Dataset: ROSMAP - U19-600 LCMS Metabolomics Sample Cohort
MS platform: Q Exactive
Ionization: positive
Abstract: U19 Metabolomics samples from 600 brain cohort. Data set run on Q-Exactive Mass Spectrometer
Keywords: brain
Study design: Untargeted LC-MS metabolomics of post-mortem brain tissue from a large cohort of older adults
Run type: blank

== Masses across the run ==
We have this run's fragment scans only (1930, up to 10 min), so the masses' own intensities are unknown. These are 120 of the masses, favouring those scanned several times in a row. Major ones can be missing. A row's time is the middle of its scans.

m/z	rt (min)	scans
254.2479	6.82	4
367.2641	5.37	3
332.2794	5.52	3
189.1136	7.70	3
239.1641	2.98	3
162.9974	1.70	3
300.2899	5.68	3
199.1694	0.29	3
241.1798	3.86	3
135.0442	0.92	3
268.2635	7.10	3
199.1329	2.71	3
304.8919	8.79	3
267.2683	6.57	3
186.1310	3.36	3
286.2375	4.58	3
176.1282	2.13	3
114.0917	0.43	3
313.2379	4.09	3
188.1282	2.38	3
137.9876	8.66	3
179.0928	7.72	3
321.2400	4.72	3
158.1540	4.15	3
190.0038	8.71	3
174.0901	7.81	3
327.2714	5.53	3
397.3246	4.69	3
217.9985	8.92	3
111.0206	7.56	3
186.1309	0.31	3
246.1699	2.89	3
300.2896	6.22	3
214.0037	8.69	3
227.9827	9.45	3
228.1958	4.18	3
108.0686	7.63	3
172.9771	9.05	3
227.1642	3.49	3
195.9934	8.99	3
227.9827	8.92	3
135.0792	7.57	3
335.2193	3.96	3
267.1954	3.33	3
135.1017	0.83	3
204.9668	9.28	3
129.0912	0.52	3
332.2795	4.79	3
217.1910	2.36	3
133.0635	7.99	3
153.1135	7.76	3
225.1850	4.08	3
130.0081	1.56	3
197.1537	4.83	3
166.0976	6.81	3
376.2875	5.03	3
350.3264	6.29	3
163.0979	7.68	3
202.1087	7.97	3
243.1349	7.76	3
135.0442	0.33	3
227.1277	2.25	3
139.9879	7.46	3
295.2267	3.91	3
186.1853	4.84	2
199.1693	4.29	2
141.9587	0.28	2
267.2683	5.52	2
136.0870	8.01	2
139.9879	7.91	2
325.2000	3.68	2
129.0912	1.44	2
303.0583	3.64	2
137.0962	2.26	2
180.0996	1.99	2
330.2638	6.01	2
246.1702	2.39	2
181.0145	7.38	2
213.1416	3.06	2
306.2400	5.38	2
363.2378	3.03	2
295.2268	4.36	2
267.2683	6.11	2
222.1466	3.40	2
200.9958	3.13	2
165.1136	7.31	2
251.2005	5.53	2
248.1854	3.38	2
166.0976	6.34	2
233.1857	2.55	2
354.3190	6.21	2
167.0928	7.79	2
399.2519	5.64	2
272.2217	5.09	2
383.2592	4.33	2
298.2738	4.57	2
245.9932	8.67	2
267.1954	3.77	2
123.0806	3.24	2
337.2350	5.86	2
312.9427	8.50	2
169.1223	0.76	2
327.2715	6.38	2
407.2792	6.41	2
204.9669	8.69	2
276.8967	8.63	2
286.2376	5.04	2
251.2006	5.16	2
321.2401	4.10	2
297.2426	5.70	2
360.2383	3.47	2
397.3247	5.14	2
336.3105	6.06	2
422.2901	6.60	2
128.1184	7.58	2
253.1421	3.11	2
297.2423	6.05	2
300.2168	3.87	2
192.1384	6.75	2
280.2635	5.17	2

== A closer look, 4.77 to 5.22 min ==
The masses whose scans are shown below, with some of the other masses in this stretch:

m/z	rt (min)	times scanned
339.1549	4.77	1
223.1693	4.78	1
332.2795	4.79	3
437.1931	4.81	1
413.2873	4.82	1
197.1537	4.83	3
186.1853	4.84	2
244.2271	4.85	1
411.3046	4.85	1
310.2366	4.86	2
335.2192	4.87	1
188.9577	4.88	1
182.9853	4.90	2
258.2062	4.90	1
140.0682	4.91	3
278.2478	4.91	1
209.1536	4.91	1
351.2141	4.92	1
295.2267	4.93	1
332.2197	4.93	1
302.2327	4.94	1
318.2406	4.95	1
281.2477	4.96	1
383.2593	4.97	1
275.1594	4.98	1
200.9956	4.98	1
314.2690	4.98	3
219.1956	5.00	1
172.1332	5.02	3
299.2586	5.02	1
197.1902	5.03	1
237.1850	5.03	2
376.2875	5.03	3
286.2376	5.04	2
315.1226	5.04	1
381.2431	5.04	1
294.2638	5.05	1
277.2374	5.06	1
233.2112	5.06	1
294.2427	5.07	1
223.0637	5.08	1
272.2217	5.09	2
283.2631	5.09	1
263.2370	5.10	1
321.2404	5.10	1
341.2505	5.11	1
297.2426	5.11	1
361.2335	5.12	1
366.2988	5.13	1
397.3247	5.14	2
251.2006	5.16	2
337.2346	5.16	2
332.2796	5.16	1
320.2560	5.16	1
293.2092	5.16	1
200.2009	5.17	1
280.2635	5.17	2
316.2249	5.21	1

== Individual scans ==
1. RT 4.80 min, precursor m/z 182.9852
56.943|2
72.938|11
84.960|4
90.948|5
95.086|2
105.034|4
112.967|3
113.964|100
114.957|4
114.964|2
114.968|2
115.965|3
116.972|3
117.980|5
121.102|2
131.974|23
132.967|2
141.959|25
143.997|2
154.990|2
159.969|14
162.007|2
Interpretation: Likely inorganic or metal-containing ion. Estimated probability 0.80.

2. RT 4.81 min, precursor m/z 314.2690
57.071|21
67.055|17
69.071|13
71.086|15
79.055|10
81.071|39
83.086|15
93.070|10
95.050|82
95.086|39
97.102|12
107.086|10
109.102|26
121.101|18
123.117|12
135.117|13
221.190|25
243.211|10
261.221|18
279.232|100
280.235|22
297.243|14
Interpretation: C18H36NO3+; most likely C18H32O3 as [M+NH4]+. No structure assigned. Estimated probability 0.93.
Peaks:
- 297.243 C18H33O3+ (NH3 lost)
- 279.232 C18H31O2+ (H2O + NH3 lost)
- 243.211 C18H27+
- 221.190 C15H25O+
- 135.117 C10H15+
- 123.117 C9H15+
- 121.101 C9H13+
- 109.102 C8H13+
- 107.086 C8H11+
- 97.102 C7H13+
- 95.086 C7H11+
- 95.050 C6H7O+
- 93.070 C7H9+
- 83.086 C6H11+
- 81.071 C6H9+
- 79.055 C6H7+
- 71.086 C5H11+
- 69.071 C5H9+
- 67.055 C5H7+
- 57.071 C4H9+

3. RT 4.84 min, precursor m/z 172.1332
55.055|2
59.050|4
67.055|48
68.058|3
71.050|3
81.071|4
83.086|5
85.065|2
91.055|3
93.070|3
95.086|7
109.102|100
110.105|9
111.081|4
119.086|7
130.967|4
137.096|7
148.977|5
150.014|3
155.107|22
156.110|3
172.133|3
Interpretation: C9H18NO2+; most likely C9H14O2 as [M+NH4]+. No structure assigned. Estimated probability 0.95.
Peaks:
- 172.133 precursor
- 155.107 C9H15O2+ (NH3 lost)
- 137.096 C9H13O+ (H2O + NH3 lost)
- 119.086 C9H11+ (2 H2O + NH3 lost)
- 109.102 C8H13+ (CH5NO2 lost)
- 95.086 C7H11+ (C2H7NO2 lost)
- 83.086 C6H11+ (C3H7NO2 lost)
- 81.071 C6H9+ (C3H9NO2 lost)
- 67.055 C5H7+

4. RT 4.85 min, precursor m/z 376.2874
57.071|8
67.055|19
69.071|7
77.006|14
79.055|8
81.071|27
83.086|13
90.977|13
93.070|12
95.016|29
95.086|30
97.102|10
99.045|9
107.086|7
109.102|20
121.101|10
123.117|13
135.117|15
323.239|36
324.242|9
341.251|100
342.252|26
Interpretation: Neutral losses: H2O + NH3 to 341.251. Small ions: 135.117 C10H15+, 123.117 C9H15+, 121.101 C9H13+, 109.102 C8H13+, 107.086 C8H11+, 99.045 C5H7O2+, 97.102 C7H13+, 95.086 C7H11+, 93.070 C7H9+, 83.086 C6H11+, 81.071 C6H9+, 79.055 C6H7+, 69.071 C5H9+.

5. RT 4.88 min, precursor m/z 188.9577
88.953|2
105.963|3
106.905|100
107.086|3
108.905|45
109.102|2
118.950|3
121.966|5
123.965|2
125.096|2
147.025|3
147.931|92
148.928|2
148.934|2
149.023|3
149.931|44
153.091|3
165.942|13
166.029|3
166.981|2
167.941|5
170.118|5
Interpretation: Likely inorganic or metal-containing ion. Estimated probability 0.80.

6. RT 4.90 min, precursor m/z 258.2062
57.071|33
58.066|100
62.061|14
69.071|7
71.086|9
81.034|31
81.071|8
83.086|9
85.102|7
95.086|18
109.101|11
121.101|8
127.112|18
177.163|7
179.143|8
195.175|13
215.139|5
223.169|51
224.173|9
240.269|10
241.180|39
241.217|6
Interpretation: Ion formula C14H28NO3+; adduct and structure open. Estimated probability 0.98.
Peaks:
- 241.180 C14H25O3+ (NH3 lost)
- 223.169 C14H23O2+ (H2O + NH3 lost)
- 195.175 C13H23O+ (CH5NO2 lost)
- 179.143 C12H19O+
- 127.112 C8H15O+
- 121.101 C9H13+
- 109.101 C8H13+
- 95.086 C7H11+
- 85.102 C6H13+
- 83.086 C6H11+
- 81.071 C6H9+
- 81.034 C5H5O+
- 71.086 C5H11+
- 69.071 C5H9+
- 57.071 C4H9+

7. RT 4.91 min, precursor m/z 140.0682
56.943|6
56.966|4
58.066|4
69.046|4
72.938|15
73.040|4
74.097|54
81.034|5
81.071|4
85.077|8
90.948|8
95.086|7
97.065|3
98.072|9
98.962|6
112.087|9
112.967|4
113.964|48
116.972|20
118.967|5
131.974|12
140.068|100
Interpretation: Small ions: 98.072 C4H8N3+, 73.040 C2H5N2O+.

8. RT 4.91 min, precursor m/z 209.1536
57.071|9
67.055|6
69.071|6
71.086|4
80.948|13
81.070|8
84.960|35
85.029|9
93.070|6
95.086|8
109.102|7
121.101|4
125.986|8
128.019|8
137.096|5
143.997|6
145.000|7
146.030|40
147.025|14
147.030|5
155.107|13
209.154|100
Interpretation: Tentative composition C13H21O2+.

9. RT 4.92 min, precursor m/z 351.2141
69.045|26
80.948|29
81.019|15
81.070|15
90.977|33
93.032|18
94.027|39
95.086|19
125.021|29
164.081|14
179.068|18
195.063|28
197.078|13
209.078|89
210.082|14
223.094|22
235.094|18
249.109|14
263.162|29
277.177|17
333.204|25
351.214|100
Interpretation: C18H32NaO5+; most likely C18H32O5 as [M+Na]+. No structure assigned. This ion alone may not settle the call. Estimated probability 0.80.
Peaks:
- 351.214 precursor
- 333.204 C18H30NaO4+ (H2O lost)
- 277.177 C15H26NaO3+ (C3H6O2 lost)
- 263.162 C14H24NaO3+ (C4H8O2 lost)
- 235.094 C11H16NaO4+
- 209.078 C9H14NaO4+
- 197.078 C8H14NaO4+
- 195.063 C8H12NaO4+
- 179.068 C8H12NaO3+
- 125.021 C4H6NaO3+
- 95.086 C7H11+
- 93.032 C4H6NaO+
- 81.070 C6H9+

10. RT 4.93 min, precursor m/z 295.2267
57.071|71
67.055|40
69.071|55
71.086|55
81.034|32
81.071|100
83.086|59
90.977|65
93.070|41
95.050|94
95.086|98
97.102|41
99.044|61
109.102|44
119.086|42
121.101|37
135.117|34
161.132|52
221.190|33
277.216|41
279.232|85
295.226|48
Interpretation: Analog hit: MG 16:1 | [M+H-H2O]+ | delta -16.0313 | -CH4. Ion formula C18H31O3+. The link is tentative.
Peaks:
- 295.226 precursor
- 221.190 C15H25O+ (C3H6O2 lost)
- 161.132 C12H17+
- 135.117 C10H15+
- 121.101 C9H13+
- 119.086 C9H11+
- 109.102 C8H13+
- 97.102 C7H13+
- 95.086 C7H11+
- 95.050 C6H7O+
- 93.070 C7H9+
- 83.086 C6H11+
- 81.071 C6H9+
- 81.034 C5H5O+
- 71.086 C5H11+
- 69.071 C5H9+
- 67.055 C5H7+
- 57.071 C4H9+

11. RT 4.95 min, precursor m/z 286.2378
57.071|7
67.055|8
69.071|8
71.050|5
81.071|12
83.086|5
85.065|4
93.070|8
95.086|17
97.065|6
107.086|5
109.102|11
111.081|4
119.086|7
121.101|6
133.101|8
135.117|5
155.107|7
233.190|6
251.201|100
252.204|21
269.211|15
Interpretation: C16H32NO3+; most likely C16H28O3 as [M+NH4]+. No structure assigned. Estimated probability 0.93.
Peaks:
- 251.201 C16H27O2+ (H2O + NH3 lost)
- 233.190 C16H25O+ (2 H2O + NH3 lost)
- 155.107 C9H15O2+
- 135.117 C10H15+
- 133.101 C10H13+
- 121.101 C9H13+
- 119.086 C9H11+
- 111.081 C7H11O+
- 109.102 C8H13+
- 107.086 C8H11+
- 97.065 C6H9O+
- 95.086 C7H11+
- 93.070 C7H9+
- 85.065 C5H9O+
- 83.086 C6H11+
- 81.071 C6H9+
- 71.050 C4H7O+
- 69.071 C5H9+
- 67.055 C5H7+
- 57.071 C4H9+

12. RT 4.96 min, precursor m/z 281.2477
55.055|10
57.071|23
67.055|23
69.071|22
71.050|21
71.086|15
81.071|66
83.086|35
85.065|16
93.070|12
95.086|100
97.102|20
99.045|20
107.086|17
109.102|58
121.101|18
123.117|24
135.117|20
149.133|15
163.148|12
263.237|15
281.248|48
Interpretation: Ion formula C18H33O2+; adduct and structure open. Estimated probability 1.00.
Peaks:
- 281.248 precursor
- 263.237 C18H31O+ (H2O lost)
- 163.148 C12H19+
- 149.133 C11H17+
- 135.117 C10H15+
- 123.117 C9H15+
- 121.101 C9H13+
- 109.102 C8H13+
- 107.086 C8H11+
- 99.045 C5H7O2+
- 97.102 C7H13+
- 95.086 C7H11+
- 93.070 C7H9+
- 85.065 C5H9O+
- 83.086 C6H11+
- 81.071 C6H9+
- 71.086 C5H11+
- 71.050 C4H7O+
- 69.071 C5H9+
- 67.055 C5H7+
- 57.071 C4H9+
- 55.055 C4H7+

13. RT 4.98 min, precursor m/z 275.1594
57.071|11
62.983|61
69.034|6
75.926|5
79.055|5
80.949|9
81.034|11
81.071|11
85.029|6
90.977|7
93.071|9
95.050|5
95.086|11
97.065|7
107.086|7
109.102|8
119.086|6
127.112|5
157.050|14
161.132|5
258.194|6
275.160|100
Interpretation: Small ions: 127.112 C8H15O+, 119.086 C9H11+, 109.102 C8H13+, 107.086 C8H11+, 97.065 C6H9O+, 95.086 C7H11+, 95.050 C6H7O+, 93.071 C7H9+, 85.029 C4H5O2+, 81.071 C6H9+, 81.034 C5H5O+, 79.055 C6H7+, 69.034 C4H5O+.

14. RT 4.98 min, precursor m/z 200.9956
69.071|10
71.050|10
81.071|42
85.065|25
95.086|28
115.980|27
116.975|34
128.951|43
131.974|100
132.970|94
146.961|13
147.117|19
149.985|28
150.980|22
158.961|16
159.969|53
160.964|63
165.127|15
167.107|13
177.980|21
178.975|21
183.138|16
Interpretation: Likely inorganic or metal-containing ion. Estimated probability 0.80.

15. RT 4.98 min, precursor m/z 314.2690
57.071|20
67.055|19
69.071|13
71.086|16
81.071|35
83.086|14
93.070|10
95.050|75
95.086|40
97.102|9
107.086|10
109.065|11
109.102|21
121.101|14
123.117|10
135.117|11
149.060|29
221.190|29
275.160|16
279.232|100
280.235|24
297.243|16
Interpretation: C18H36NO3+; most likely C18H32O3 as [M+NH4]+. No structure assigned. Estimated probability 0.93.
Peaks:
- 297.243 C18H33O3+ (NH3 lost)
- 279.232 C18H31O2+ (H2O + NH3 lost)
- 221.190 C15H25O+
- 135.117 C10H15+
- 123.117 C9H15+
- 121.101 C9H13+
- 109.102 C8H13+
- 109.065 C7H9O+
- 107.086 C8H11+
- 97.102 C7H13+
- 95.086 C7H11+
- 95.050 C6H7O+
- 93.070 C7H9+
- 83.086 C6H11+
- 81.071 C6H9+
- 71.086 C5H11+
- 69.071 C5H9+
- 67.055 C5H7+
- 57.071 C4H9+

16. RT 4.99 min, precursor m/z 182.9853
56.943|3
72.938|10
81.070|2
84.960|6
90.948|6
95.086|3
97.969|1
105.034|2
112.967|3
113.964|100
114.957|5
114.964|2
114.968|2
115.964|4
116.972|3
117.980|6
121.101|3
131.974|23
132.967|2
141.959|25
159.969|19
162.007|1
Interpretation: Likely inorganic or metal-containing ion. Estimated probability 0.80.

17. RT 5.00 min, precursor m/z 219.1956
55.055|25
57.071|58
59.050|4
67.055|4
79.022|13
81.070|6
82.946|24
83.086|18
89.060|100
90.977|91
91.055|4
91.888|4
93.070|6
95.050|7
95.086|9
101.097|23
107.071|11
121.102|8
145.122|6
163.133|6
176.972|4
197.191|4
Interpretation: C12H27O3+; most likely C12H26O3 as [M+H]+. No structure assigned. Estimated probability 0.87.
Peaks:
- 163.133 C8H19O3+ (C4H8 lost)
- 145.122 C8H17O2+ (C4H10O lost)
- 121.102 C9H13+
- 107.071 C4H11O3+
- 101.097 C6H13O+
- 95.086 C7H11+
- 93.070 C7H9+
- 83.086 C6H11+
- 81.070 C6H9+
- 59.050 C3H7O+
- 57.071 C4H9+
- 55.055 C4H7+
Ranked candidates for C12H26O3 [M+H]+:
- 0.52 1-[2-(2-butoxyethoxy)ethoxy]butane, CCCCOCCOCCOCCCC
- 0.48 something else

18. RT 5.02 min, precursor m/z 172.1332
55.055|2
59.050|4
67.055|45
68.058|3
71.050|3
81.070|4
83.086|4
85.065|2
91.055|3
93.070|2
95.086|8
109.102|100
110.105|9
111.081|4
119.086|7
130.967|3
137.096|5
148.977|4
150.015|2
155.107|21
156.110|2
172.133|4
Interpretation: C9H18NO2+; most likely C9H14O2 as [M+NH4]+. No structure assigned. Estimated probability 0.95.
Peaks:
- 172.133 precursor
- 155.107 C9H15O2+ (NH3 lost)
- 137.096 C9H13O+ (H2O + NH3 lost)
- 119.086 C9H11+ (2 H2O + NH3 lost)
- 111.081 C7H11O+ (C2H7NO lost)
- 109.102 C8H13+ (CH5NO2 lost)
- 95.086 C7H11+ (C2H7NO2 lost)
- 83.086 C6H11+ (C3H7NO2 lost)
- 81.070 C6H9+ (C3H9NO2 lost)
- 67.055 C5H7+

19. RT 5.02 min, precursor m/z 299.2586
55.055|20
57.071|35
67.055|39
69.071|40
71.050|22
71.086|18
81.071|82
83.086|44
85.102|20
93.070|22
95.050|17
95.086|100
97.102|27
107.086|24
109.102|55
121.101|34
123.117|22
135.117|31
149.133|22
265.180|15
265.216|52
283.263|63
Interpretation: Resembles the [M+H]+ spectrum of FA 18:1 (m/z 283.2632); the precursor differs by +O. Likely C18H34O3, observed as [M+H]+. Suggests an extra oxygen (hydroxylated or oxidized form). The formula is firmer than the structure.
Peaks:
- 265.216 C17H29O2+
- 149.133 C11H17+
- 135.117 C10H15+
- 123.117 C9H15+
- 121.101 C9H13+
- 109.102 C8H13+
- 107.086 C8H11+
- 97.102 C7H13+
- 95.086 C7H11+
- 95.050 C6H7O+
- 93.070 C7H9+
- 85.102 C6H13+
- 83.086 C6H11+
- 81.071 C6H9+
- 71.086 C5H11+
- 71.050 C4H7O+
- 69.071 C5H9+
- 67.055 C5H7+
- 57.071 C4H9+
- 55.055 C4H7+

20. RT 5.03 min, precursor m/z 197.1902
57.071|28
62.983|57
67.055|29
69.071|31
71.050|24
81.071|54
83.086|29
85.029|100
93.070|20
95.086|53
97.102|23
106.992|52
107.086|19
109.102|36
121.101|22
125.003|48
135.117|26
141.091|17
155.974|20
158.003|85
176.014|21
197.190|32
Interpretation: Tentative composition C13H25O+.

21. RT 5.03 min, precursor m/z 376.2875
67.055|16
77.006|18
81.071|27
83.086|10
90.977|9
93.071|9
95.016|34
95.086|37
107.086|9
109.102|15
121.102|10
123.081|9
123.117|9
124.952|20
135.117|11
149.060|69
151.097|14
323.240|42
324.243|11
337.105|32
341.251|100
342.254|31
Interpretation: Neutral losses: H2O + NH3 to 341.251. Small ions: 135.117 C10H15+, 123.117 C9H15+, 123.081 C8H11O+, 121.102 C9H13+, 109.102 C8H13+, 107.086 C8H11+, 95.086 C7H11+, 93.071 C7H9+, 83.086 C6H11+, 81.071 C6H9+.

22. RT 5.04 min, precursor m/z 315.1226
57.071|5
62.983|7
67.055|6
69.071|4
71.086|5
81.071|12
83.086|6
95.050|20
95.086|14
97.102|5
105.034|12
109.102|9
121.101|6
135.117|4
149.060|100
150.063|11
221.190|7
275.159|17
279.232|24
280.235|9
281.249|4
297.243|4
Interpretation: C18H19O5+; most likely C18H18O5 as [M+H]+. No structure assigned. Estimated probability 0.81.
Peaks:
- 149.060 C9H9O2+
- 135.117 C10H15+
- 121.101 C9H13+
- 109.102 C8H13+
- 105.034 C7H5O+
- 97.102 C7H13+
- 95.086 C7H11+
- 95.050 C6H7O+
- 83.086 C6H11+
- 81.071 C6H9+
- 71.086 C5H11+
- 69.071 C5H9+
- 67.055 C5H7+
- 57.071 C4H9+
Ranked candidates for C18H18O5 [M+H]+:
- 0.21 Diethylene glycol dibenzoate, O=C(OCCOCCOC(=O)c1ccccc1)c1ccccc1
- 0.79 something else

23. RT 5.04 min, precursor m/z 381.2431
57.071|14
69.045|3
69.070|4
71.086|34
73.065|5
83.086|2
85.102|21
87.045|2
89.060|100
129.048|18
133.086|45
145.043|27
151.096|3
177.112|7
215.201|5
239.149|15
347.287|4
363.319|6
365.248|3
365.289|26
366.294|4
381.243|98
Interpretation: Small ions: 133.086 C6H13O3+, 89.060 C4H9O2+, 85.102 C6H13+, 71.086 C5H11+.

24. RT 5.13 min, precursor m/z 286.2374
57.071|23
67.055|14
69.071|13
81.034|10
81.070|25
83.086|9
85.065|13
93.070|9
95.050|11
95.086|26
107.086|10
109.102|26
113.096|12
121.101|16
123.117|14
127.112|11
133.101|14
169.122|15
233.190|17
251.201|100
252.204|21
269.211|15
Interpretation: Ion formula C16H32NO3+; adduct and structure open. Estimated probability 0.99.
Peaks:
- 269.211 C16H29O3+ (NH3 lost)
- 251.201 C16H27O2+ (H2O + NH3 lost)
- 233.190 C16H25O+ (2 H2O + NH3 lost)
- 169.122 C10H17O2+
- 133.101 C10H13+
- 127.112 C8H15O+
- 123.117 C9H15+
- 121.101 C9H13+
- 113.096 C7H13O+
- 109.102 C8H13+
- 107.086 C8H11+
- 95.086 C7H11+
- 95.050 C6H7O+
- 93.070 C7H9+
- 85.065 C5H9O+
- 83.086 C6H11+
- 81.070 C6H9+
- 81.034 C5H5O+
- 69.071 C5H9+
- 67.055 C5H7+
- 57.071 C4H9+

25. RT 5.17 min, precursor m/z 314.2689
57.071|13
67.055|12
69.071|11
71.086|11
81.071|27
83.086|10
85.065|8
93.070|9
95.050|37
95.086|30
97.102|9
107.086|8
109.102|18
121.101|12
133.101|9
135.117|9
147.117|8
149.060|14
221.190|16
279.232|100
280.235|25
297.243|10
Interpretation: C18H36NO3+; most likely C18H32O3 as [M+NH4]+. No structure assigned. Estimated probability 0.94.
Peaks:
- 297.243 C18H33O3+ (NH3 lost)
- 279.232 C18H31O2+ (H2O + NH3 lost)
- 221.190 C15H25O+
- 147.117 C11H15+
- 135.117 C10H15+
- 133.101 C10H13+
- 121.101 C9H13+
- 109.102 C8H13+
- 107.086 C8H11+
- 97.102 C7H13+
- 95.086 C7H11+
- 95.050 C6H7O+
- 93.070 C7H9+
- 85.065 C5H9O+
- 83.086 C6H11+
- 81.071 C6H9+
- 71.086 C5H11+
- 69.071 C5H9+
- 67.055 C5H7+
- 57.071 C4H9+

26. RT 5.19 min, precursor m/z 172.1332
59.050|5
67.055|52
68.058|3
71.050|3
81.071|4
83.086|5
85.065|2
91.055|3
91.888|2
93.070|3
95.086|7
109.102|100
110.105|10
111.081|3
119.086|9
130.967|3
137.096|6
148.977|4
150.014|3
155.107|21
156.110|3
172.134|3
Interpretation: C9H18NO2+; most likely C9H14O2 as [M+NH4]+. No structure assigned. Estimated probability 0.95.
Peaks:
- 172.134 precursor
- 155.107 C9H15O2+ (NH3 lost)
- 137.096 C9H13O+ (H2O + NH3 lost)
- 119.086 C9H11+ (2 H2O + NH3 lost)
- 109.102 C8H13+ (CH5NO2 lost)
- 95.086 C7H11+ (C2H7NO2 lost)
- 83.086 C6H11+ (C3H7NO2 lost)
- 81.071 C6H9+ (C3H9NO2 lost)
- 67.055 C5H7+
- 59.050 C3H7O+

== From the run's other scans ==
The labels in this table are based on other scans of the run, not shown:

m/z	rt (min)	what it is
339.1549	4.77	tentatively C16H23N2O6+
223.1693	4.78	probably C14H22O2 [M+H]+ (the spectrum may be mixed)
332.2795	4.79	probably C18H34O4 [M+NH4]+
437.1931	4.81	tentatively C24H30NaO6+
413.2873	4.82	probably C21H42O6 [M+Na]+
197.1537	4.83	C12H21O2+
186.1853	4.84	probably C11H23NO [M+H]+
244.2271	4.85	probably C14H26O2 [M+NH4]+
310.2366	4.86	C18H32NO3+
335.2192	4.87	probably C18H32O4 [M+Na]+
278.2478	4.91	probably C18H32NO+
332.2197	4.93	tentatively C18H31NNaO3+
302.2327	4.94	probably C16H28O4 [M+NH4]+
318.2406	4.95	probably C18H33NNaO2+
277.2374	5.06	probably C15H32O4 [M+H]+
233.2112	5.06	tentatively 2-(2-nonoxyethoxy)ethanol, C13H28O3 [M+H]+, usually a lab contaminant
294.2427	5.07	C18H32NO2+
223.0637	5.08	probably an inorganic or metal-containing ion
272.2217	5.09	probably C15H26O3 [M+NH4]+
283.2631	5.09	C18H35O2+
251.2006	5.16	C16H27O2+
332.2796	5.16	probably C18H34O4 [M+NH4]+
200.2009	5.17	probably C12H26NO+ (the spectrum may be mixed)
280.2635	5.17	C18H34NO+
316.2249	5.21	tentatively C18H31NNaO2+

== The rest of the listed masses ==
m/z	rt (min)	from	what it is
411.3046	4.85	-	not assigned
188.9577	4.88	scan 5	probably an inorganic or metal-containing ion
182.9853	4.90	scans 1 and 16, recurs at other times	probably an inorganic or metal-containing ion (perhaps background, or a peak's tail)
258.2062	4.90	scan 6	C14H28NO3+
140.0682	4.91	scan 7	not assigned
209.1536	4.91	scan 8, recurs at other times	tentatively C13H21O2+ (perhaps background, or a peak's tail)
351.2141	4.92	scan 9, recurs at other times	probably C18H32O5 [M+Na]+ (perhaps background, or a peak's tail)
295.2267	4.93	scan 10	C18H31O3+
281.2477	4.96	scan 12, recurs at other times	C18H33O2+ (perhaps background, or a peak's tail)
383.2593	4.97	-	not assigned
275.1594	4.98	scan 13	not assigned
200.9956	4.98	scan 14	probably an inorganic or metal-containing ion
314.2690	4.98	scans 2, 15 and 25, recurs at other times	probably C18H32O3 [M+NH4]+ (perhaps background, or a peak's tail)
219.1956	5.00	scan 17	probably C12H26O3 [M+H]+
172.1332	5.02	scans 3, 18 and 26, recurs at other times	probably C9H14O2 [M+NH4]+ (perhaps background, or a peak's tail)
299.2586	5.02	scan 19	probably C18H34O3 [M+H]+
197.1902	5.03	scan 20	tentatively C13H25O+
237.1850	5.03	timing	probably [M+H-H2O]+ of the molecule that gives 272.2217 (C15H26O3)
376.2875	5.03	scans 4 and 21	not assigned
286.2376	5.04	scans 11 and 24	probably C16H28O3 [M+NH4]+
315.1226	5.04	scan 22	probably C18H18O5 [M+H]+
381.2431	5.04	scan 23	not assigned
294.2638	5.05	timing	probably [M+NH4]+ of the molecule that gives 277.2374 (C15H32O4)
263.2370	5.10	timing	probably [M+H-2H2O]+ of the molecule that gives 299.2586 (C18H34O3)
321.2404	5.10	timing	probably [M+Na]+ of the molecule that gives 299.2586 (C18H34O3)
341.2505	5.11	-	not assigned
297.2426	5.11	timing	probably [M+H-H2O]+ of the molecule that gives 332.2796 (C18H34O4)
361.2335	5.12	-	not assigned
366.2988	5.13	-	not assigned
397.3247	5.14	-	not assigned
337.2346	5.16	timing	probably [M+Na]+ of the molecule that gives 332.2796 (C18H34O4)
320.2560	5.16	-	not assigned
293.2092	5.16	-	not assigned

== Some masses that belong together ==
- At 5.02 min, 3 masses probably come from one molecule, C18H34O3: 299.2586 [M+H]+, 321.2404 [M+Na]+ and 263.2370 [M+H-2H2O]+.
- At 5.06 min, 2 masses probably come from one molecule, C15H32O4: 277.2374 [M+H]+ and 294.2638 [M+NH4]+.
- At 5.09 min, 2 masses probably come from one molecule, C15H26O3: 272.2217 [M+NH4]+ and 237.1850 [M+H-H2O]+.
- At 5.16 min, 3 masses probably come from one molecule, C18H34O4: 332.2796 [M+NH4]+, 337.2346 [M+Na]+ and 297.2426 [M+H-H2O]+.